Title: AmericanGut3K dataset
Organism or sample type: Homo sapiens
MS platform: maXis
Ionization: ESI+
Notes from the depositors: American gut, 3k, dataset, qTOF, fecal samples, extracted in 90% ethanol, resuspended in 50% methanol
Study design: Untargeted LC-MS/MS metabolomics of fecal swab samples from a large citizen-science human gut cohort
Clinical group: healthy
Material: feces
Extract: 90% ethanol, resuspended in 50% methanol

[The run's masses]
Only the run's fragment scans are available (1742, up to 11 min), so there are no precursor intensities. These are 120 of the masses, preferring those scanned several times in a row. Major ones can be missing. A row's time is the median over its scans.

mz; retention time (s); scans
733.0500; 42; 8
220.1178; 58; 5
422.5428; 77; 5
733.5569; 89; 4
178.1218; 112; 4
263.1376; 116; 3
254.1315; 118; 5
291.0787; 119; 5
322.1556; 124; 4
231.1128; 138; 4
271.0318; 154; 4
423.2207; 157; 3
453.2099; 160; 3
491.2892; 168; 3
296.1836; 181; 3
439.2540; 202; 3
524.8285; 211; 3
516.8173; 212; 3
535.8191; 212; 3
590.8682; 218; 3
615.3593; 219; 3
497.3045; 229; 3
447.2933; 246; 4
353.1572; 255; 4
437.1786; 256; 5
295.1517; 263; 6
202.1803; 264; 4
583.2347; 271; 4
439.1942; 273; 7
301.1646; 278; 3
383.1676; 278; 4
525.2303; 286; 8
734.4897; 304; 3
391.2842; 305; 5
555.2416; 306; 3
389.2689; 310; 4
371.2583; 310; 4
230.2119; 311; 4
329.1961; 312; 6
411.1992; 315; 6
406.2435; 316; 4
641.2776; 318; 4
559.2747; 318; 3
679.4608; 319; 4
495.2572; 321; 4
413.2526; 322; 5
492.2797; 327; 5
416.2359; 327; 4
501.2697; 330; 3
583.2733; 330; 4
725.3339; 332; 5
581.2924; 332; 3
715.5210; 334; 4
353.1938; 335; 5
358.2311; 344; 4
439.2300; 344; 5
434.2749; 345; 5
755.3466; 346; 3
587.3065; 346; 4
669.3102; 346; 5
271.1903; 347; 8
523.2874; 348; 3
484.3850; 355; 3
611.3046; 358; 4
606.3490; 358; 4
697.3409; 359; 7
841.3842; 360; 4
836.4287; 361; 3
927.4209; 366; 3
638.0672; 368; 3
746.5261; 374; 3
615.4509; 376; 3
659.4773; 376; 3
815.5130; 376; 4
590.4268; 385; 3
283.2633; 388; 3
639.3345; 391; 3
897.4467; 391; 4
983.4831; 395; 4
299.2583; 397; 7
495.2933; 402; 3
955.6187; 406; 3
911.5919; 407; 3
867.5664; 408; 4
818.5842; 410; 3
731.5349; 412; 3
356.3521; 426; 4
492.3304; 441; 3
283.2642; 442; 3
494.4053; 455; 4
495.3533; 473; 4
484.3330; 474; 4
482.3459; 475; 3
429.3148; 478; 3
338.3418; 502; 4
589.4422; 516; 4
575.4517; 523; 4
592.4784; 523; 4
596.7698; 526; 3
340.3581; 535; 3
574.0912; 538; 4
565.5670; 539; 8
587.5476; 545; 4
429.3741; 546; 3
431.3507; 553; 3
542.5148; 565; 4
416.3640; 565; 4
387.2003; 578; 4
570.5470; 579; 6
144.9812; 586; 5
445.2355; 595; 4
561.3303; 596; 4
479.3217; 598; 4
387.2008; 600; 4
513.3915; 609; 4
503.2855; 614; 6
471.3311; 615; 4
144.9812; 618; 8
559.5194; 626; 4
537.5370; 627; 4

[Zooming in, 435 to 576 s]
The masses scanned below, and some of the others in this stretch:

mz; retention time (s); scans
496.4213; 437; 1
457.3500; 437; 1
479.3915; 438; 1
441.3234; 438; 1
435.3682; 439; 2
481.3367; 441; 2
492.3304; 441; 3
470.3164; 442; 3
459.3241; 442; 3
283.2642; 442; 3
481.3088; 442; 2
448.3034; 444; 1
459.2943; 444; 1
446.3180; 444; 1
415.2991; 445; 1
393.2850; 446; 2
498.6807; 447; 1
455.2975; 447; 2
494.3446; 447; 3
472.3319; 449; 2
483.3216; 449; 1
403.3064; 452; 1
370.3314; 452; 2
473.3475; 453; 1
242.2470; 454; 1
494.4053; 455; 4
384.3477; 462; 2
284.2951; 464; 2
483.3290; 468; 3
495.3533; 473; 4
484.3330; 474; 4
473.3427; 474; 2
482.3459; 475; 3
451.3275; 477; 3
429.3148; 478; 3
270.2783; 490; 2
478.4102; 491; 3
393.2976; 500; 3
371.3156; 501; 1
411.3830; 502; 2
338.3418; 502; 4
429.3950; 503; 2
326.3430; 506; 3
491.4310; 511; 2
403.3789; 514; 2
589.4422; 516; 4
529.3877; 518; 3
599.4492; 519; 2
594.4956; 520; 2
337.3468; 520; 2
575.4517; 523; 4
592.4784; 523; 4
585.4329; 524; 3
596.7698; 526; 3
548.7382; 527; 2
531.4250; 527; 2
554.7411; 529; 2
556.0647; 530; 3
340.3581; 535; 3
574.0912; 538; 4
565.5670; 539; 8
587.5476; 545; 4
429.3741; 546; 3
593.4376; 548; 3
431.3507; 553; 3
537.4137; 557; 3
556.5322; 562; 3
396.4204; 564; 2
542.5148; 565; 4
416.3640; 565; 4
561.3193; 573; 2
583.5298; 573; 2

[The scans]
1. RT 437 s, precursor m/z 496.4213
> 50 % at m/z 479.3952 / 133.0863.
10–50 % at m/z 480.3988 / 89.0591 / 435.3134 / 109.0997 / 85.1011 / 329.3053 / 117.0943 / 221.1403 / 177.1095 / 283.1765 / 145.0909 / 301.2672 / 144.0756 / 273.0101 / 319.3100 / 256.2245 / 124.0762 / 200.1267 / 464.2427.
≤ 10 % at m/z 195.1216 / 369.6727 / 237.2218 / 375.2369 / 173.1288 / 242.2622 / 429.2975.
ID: Likely formula C26H54O7 ([M+NH4]+, ion C26H58NO7+).

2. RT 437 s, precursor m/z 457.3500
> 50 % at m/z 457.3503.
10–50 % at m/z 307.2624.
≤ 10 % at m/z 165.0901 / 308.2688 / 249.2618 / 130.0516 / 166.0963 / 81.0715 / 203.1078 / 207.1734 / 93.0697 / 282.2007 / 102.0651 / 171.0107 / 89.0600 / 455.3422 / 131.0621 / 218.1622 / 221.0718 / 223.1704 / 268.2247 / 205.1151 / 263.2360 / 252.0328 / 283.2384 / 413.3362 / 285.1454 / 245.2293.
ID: Best ion formula, uncertain: C26H49O6+. A better scan would help confirm this.

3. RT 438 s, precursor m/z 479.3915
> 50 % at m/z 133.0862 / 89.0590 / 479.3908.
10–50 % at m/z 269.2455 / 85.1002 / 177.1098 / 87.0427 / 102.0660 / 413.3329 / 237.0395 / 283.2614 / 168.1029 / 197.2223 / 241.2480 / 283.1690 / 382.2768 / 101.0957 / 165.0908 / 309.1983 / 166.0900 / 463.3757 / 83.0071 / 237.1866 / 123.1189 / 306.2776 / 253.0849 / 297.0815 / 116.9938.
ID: Appears at about the same time as scan 1, and the two masses fit one molecule, C26H54O7, as [M+NH4]+ there and [M+H]+ here. The ion is then C26H55O7+.

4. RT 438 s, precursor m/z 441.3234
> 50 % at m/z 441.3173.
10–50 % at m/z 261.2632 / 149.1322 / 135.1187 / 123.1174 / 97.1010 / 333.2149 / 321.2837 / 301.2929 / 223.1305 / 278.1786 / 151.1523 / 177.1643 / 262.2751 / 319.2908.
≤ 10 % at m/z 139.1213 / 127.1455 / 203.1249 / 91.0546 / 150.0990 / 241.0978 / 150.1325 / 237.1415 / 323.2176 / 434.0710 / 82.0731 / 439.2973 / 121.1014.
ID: Best ion formula, uncertain: C25H45O6+. A better scan would help confirm this.

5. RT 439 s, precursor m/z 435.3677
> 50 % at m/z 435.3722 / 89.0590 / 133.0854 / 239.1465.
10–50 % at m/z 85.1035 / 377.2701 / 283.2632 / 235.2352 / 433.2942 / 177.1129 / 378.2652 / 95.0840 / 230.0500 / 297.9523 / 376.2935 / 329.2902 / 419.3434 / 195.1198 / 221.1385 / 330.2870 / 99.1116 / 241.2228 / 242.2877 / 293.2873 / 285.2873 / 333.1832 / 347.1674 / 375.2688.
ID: Mass differences fit C3H9N to 376.2935. By mass alone: 89.0590 C4H9O2+. Commonly read as 89.0590 (polyethylene glycol unit), though other structures fit. Formula: undetermined. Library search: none.

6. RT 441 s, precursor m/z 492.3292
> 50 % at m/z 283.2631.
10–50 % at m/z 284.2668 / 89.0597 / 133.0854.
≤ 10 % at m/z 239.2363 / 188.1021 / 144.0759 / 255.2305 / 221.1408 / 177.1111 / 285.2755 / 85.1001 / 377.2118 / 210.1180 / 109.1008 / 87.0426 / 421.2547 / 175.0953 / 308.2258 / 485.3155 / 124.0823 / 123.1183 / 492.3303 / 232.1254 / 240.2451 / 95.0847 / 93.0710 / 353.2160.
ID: Best ion formula, uncertain: C28H46NO6+. A better scan would help confirm this.
Assigned peaks: 239.2363 C16H31O+; 283.2631 C18H35O2+; 492.3303 C28H46NO6+ (precursor)

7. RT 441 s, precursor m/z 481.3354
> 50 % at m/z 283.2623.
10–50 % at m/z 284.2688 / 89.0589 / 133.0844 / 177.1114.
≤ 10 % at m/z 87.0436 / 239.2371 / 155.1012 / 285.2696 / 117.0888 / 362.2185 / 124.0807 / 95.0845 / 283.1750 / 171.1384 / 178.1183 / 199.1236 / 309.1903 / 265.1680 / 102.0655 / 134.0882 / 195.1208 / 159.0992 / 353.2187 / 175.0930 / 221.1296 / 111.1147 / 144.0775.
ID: By mass alone: 89.0589 C4H9O2+, 87.0436 C4H7O2+. Commonly read as 89.0589 (polyethylene glycol unit), though other structures fit. Formula: undetermined. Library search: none.

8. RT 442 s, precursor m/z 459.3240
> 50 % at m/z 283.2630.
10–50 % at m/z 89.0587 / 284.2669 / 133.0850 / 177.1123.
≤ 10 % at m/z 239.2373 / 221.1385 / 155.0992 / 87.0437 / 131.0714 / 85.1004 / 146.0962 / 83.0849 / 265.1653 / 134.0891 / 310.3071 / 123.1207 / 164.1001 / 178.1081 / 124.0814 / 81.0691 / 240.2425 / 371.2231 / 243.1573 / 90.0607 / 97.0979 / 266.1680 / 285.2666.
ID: Best ion formula, uncertain: C27H43N2O4+. A better scan would help confirm this.
Assigned peaks: 239.2373 C16H31O+; 283.2630 C18H35O2+ (C9H8N2O2 lost)

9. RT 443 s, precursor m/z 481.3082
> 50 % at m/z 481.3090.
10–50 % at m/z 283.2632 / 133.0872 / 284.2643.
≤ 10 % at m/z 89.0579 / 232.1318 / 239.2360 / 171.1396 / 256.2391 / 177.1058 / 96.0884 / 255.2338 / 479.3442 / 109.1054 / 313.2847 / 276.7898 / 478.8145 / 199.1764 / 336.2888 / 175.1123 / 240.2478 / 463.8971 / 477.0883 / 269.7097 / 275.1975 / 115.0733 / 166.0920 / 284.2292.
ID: Best ion formula, uncertain: C29H46KO3+. This ion alone may not settle the call.
Assigned peaks: 239.2360 C16H31O+; 283.2632 C18H35O2+ (C11H11KO lost); 481.3090 C29H46KO3+ (precursor)

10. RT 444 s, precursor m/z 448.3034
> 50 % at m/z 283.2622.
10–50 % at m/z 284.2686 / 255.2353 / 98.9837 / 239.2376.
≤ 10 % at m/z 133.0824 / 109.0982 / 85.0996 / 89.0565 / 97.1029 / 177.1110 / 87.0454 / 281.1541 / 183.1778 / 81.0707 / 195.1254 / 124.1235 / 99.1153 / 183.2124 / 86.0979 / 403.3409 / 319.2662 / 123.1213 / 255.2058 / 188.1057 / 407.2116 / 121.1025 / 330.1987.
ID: Best ion formula, uncertain: C26H42NO5+. A better scan would help confirm this.
Assigned peaks: 81.0707 C6H9+; 239.2376 C16H31O+; 283.2622 C18H35O2+ (C8H7NO3 lost)

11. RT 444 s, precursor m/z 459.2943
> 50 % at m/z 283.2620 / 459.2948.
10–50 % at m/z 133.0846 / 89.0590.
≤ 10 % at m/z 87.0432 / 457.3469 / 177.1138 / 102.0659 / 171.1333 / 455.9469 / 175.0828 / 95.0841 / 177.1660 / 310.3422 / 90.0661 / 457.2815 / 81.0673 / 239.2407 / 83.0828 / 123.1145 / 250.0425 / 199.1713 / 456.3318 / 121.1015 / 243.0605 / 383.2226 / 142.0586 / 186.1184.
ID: Best ion formula, uncertain: C24H43O8+. A better scan would help confirm this.
Assigned peaks: 87.0432 C4H7O2+; 89.0590 C4H9O2+; 283.2620 C18H35O2+ (C6H8O6 lost); 459.2948 C24H43O8+ (precursor)

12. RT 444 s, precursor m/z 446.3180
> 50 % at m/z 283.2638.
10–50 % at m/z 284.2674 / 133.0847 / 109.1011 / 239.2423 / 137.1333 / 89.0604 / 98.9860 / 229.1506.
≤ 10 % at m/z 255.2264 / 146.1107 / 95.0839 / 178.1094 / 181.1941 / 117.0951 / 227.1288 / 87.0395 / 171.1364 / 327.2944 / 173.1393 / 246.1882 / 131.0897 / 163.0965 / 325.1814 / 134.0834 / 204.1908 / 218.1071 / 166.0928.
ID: By mass alone: 109.1011 C8H13+, 89.0604 C4H9O2+. Formula: undetermined. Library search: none.

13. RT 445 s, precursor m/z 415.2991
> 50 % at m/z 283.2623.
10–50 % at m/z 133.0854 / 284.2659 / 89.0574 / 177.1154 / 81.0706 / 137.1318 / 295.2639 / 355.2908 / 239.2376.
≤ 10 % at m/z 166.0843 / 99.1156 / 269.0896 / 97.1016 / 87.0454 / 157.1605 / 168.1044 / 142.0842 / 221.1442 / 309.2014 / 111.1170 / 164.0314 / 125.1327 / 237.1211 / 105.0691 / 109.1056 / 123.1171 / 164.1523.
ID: By mass alone: 137.1318 C10H17+, 125.1327 C9H17+, 111.1170 C8H15+, 99.1156 C7H15+, 97.1016 C7H13+, 81.0706 C6H9+. Formula: undetermined. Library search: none.

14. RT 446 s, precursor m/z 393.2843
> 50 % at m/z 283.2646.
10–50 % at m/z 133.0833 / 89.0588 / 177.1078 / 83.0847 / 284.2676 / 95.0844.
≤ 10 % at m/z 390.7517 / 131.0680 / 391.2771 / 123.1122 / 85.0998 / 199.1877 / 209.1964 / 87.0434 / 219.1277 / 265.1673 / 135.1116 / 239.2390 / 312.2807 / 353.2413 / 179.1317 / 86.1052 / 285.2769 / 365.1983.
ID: By mass alone: 89.0588 C4H9O2+, 87.0434 C4H7O2+, 83.0847 C6H11+. Commonly read as 89.0588 (polyethylene glycol unit), though other structures fit. Formula: undetermined. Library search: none.

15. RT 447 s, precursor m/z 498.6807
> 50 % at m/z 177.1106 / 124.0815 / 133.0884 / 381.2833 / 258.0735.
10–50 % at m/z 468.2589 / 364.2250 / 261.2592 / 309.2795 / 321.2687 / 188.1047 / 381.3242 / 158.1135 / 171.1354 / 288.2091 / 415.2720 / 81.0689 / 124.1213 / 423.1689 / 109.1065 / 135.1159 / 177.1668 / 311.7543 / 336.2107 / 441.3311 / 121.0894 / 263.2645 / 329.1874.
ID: By mass alone: 135.1159 C10H15+, 81.0689 C6H9+. Formula: undetermined. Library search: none.

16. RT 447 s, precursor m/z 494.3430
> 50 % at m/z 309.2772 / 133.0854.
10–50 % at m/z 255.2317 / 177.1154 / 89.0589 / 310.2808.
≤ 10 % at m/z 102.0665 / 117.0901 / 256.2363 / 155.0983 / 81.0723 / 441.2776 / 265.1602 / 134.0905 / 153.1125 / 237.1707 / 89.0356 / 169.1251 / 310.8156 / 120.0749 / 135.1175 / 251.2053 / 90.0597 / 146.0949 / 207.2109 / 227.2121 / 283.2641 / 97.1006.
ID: By mass alone: 153.1125 C7H13N4+, 135.1175 C10H15+, 89.0589 C4H9O2+. Commonly read as 89.0589 (polyethylene glycol unit), though other structures fit. Formula: undetermined. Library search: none.

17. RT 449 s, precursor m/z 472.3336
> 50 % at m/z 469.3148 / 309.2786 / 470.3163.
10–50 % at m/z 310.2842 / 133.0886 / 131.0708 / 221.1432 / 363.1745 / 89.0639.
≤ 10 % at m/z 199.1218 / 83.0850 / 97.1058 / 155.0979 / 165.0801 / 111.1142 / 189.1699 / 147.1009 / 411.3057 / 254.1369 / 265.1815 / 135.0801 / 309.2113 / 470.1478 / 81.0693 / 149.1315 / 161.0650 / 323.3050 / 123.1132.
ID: By mass alone: 131.0708 C6H11O3+, 83.0850 C6H11+. Formula: undetermined. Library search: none.

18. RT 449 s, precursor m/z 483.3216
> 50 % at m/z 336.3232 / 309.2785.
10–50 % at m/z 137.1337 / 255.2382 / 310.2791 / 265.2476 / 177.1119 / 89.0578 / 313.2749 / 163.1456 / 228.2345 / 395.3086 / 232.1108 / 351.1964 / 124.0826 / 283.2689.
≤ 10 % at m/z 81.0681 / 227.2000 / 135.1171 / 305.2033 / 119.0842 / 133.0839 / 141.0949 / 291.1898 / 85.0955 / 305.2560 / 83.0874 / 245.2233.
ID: By mass alone: 135.1171 C10H15+. Formula: undetermined. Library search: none.

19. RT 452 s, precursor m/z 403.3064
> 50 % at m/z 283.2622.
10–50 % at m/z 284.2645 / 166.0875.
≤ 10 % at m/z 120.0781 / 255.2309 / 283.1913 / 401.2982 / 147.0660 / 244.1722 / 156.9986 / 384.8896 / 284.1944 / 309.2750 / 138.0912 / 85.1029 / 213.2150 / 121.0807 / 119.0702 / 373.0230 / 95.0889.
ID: Tentatively 2-[2-(2-hexadecanoyloxyethoxy)ethoxy]acetic acid, CCCCCCCCCCCCCCCC(=O)OCCOCCOCC(=O)O or a related isomer (C22H42O6, [M+H]+).
Assigned peaks: 255.2309 C16H31O2+ (C6H12O4 lost); 283.2622 C18H35O2+ (C4H8O4 lost)

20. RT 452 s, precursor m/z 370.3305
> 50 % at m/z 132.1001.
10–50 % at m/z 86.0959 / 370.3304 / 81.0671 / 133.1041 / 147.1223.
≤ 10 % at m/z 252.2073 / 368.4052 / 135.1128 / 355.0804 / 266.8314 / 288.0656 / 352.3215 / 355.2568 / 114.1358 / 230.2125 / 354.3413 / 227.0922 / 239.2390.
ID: Ion formula C22H44NO3+; adduct and structure open. A better scan would help confirm this. Some main peaks are unassigned, so the spectrum may be mixed.

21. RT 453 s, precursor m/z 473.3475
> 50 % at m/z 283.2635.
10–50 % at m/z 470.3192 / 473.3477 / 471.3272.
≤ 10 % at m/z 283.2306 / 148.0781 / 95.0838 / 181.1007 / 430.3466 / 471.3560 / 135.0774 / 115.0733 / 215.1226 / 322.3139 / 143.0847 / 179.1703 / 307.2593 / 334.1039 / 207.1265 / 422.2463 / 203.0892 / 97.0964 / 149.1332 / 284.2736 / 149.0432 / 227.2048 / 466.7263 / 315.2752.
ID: Best ion formula, uncertain: C26H49O7+. A better scan would help confirm this.
Structure candidates for C26H48O7 [M+H]+, most likely first: 6-[2-(2-hexadecanoyloxyethoxy)ethoxy]-6-oxohexanoic acid, CCCCCCCCCCCCCCCC(=O)OCCOCCOC(=O)CCCCC(=O)O (in silico): 6%; bkos#36, CC1OC(OCCCCCCCCCCCCCCCCCC(=O)CC(=O)O)C(O)CC1O: 4%; other: 90%
Assigned peaks: 143.0847 C11H11+; 149.0432 C5H9O5+; 181.1007 C14H13+; 283.2635 C18H35O2+ (C8H14O5 lost); 473.3477 C26H49O7+ (precursor)

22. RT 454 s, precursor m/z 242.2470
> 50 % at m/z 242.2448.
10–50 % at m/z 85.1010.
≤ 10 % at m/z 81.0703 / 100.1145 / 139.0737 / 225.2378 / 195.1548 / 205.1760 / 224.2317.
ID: Best ion formula, uncertain: C15H32NO+.
Assigned peaks: 81.0703 C6H9+; 85.1010 C6H13+ (C9H19NO lost); 242.2448 C15H32NO+ (precursor)

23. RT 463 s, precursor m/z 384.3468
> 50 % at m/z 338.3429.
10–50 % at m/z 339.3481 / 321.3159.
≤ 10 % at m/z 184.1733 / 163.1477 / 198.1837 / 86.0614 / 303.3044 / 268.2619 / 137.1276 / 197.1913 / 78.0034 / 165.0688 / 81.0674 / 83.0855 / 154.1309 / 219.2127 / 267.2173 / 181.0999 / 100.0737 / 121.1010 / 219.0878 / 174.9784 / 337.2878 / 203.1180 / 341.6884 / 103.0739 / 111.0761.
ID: Likely formula C23H45NO3 ([M+H]+, ion C23H46NO3+).
Assigned peaks: 83.0855 C6H11+; 163.1477 C12H19+; 198.1837 C12H24NO+ (C11H22O2 lost); 268.2619 C17H34NO+ (C6H12O2 lost); 303.3044 C22H39+; 321.3159 C22H41O+ (CH5NO2 lost); 338.3429 C22H44NO+ (CH2O2 lost)

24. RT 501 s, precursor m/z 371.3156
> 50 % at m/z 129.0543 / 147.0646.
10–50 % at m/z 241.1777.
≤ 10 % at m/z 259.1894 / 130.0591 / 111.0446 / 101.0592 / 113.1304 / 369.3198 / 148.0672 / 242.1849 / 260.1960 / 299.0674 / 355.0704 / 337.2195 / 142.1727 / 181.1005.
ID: Di(2-ethylhexyl) adipate, C22H42O4, [M+H]+, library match (level 2). SMILES CCCCC(CC)COC(=O)CCCCC(=O)OCC(CC)CCCC.
Assigned peaks: 101.0592 C5H9O2+; 111.0446 C6H7O2+; 129.0543 C6H9O3+; 147.0646 C6H11O4+; 259.1894 C14H27O4+ (*OC(=O)CCCCC(=O)OCC(CC)CCCC)

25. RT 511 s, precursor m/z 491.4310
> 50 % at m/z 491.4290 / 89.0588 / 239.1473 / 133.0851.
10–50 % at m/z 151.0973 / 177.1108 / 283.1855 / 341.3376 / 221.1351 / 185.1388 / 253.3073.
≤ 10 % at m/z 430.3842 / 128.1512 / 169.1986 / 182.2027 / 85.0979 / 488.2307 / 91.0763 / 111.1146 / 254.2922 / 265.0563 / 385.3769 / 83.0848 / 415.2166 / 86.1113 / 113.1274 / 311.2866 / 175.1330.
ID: Likely formula C28H58O6 ([M+H]+, ion C28H59O6+). Likely class: Organooxygen compounds.
Structure candidates for C28H58O6 [M+H]+, most likely first: 2-[2-[2-[2-(2-octadecoxyethoxy)ethoxy]ethoxy]ethoxy]ethanol, CCCCCCCCCCCCCCCCCCOCCOCCOCCOCCOCCO: 46%; other: 54%
Assigned peaks: 83.0848 C6H11+; 175.1330 C9H19O3+; 239.1473 C10H23O6+; 491.4290 C28H59O6+ (precursor)

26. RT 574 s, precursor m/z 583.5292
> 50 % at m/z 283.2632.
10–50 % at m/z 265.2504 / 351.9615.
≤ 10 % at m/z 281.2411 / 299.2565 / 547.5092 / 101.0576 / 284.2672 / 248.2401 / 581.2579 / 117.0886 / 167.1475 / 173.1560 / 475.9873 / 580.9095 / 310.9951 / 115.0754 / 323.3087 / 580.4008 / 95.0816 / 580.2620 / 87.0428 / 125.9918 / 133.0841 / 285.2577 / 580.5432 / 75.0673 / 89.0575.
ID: Ion formula C36H71O5+; adduct and structure open.
Assigned peaks: 115.0754 C6H11O2+; 265.2504 C18H33O+; 283.2632 C18H35O2+; 285.2577 C21H33+; 299.2565 C18H35O3+; 547.5092 C36H67O3+ (2 H2O lost)

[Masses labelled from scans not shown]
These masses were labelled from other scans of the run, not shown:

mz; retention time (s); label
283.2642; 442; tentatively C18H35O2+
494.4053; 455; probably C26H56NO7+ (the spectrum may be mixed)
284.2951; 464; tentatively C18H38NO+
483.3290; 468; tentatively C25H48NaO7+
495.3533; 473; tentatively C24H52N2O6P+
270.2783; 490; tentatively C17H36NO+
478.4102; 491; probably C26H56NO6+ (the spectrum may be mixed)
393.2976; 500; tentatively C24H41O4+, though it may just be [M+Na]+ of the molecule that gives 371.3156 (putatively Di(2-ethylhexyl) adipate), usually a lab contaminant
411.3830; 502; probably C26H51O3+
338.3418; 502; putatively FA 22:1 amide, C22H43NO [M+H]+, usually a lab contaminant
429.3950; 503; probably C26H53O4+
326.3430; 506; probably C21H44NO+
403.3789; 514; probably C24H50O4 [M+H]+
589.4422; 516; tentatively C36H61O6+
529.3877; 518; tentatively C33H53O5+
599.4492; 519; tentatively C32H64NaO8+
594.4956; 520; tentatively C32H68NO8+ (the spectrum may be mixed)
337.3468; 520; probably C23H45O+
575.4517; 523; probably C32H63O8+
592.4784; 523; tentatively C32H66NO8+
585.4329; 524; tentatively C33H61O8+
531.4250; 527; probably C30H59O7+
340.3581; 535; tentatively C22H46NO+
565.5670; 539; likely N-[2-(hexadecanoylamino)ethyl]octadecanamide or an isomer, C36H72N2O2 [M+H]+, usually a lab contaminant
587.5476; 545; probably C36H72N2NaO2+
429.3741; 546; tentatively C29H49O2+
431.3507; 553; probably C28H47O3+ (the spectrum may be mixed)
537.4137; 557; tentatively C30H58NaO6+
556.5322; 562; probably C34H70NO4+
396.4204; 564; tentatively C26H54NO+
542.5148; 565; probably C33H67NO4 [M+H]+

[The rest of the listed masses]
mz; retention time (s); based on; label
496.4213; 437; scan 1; probably C26H54O7 [M+NH4]+
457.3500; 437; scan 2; tentatively C26H49O6+
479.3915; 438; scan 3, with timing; probably [M+H]+ of the molecule that gives 496.4213 (C26H54O7)
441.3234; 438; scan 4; tentatively C25H45O6+
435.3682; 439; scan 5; unknown
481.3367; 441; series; probably an ethoxylated polymer, in a series 44.026 Da apart in neutral mass
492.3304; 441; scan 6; tentatively C28H46NO6+
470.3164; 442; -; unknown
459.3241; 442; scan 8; tentatively C27H43N2O4+
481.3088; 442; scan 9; tentatively C29H46KO3+
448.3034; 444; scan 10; tentatively C26H42NO5+
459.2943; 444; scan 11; tentatively C24H43O8+
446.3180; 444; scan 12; unknown
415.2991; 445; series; probably an ethoxylated polymer, in a series 44.026 Da apart in neutral mass
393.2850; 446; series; probably an ethoxylated polymer, in a series 44.026 Da apart in neutral mass
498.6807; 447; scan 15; unknown
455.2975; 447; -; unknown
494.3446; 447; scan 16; unknown
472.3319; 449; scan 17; unknown
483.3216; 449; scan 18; unknown
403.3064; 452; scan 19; tentatively 2-[2-(2-hexadecanoyloxyethoxy)ethoxy]acetic acid or an isomer, C22H42O6 [M+H]+, usually a lab contaminant
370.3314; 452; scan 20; probably C22H44NO3+ (the spectrum may be mixed)
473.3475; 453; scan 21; tentatively C26H49O7+
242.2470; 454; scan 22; tentatively C15H32NO+
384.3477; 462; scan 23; probably C23H45NO3 [M+H]+
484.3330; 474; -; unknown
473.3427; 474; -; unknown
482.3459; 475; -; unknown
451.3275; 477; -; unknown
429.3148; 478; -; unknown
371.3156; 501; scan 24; putatively Di(2-ethylhexyl) adipate, C22H42O4 [M+H]+, usually a lab contaminant
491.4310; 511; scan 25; probably C28H58O6 [M+H]+
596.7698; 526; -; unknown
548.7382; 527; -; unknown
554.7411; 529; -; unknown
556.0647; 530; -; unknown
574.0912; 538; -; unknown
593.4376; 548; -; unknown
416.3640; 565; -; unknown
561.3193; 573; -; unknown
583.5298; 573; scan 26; C36H71O5+

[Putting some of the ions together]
- At 437 s, 2 masses probably come from one molecule, C26H54O7: 496.4213 [M+NH4]+ and 479.3915 [M+H]+.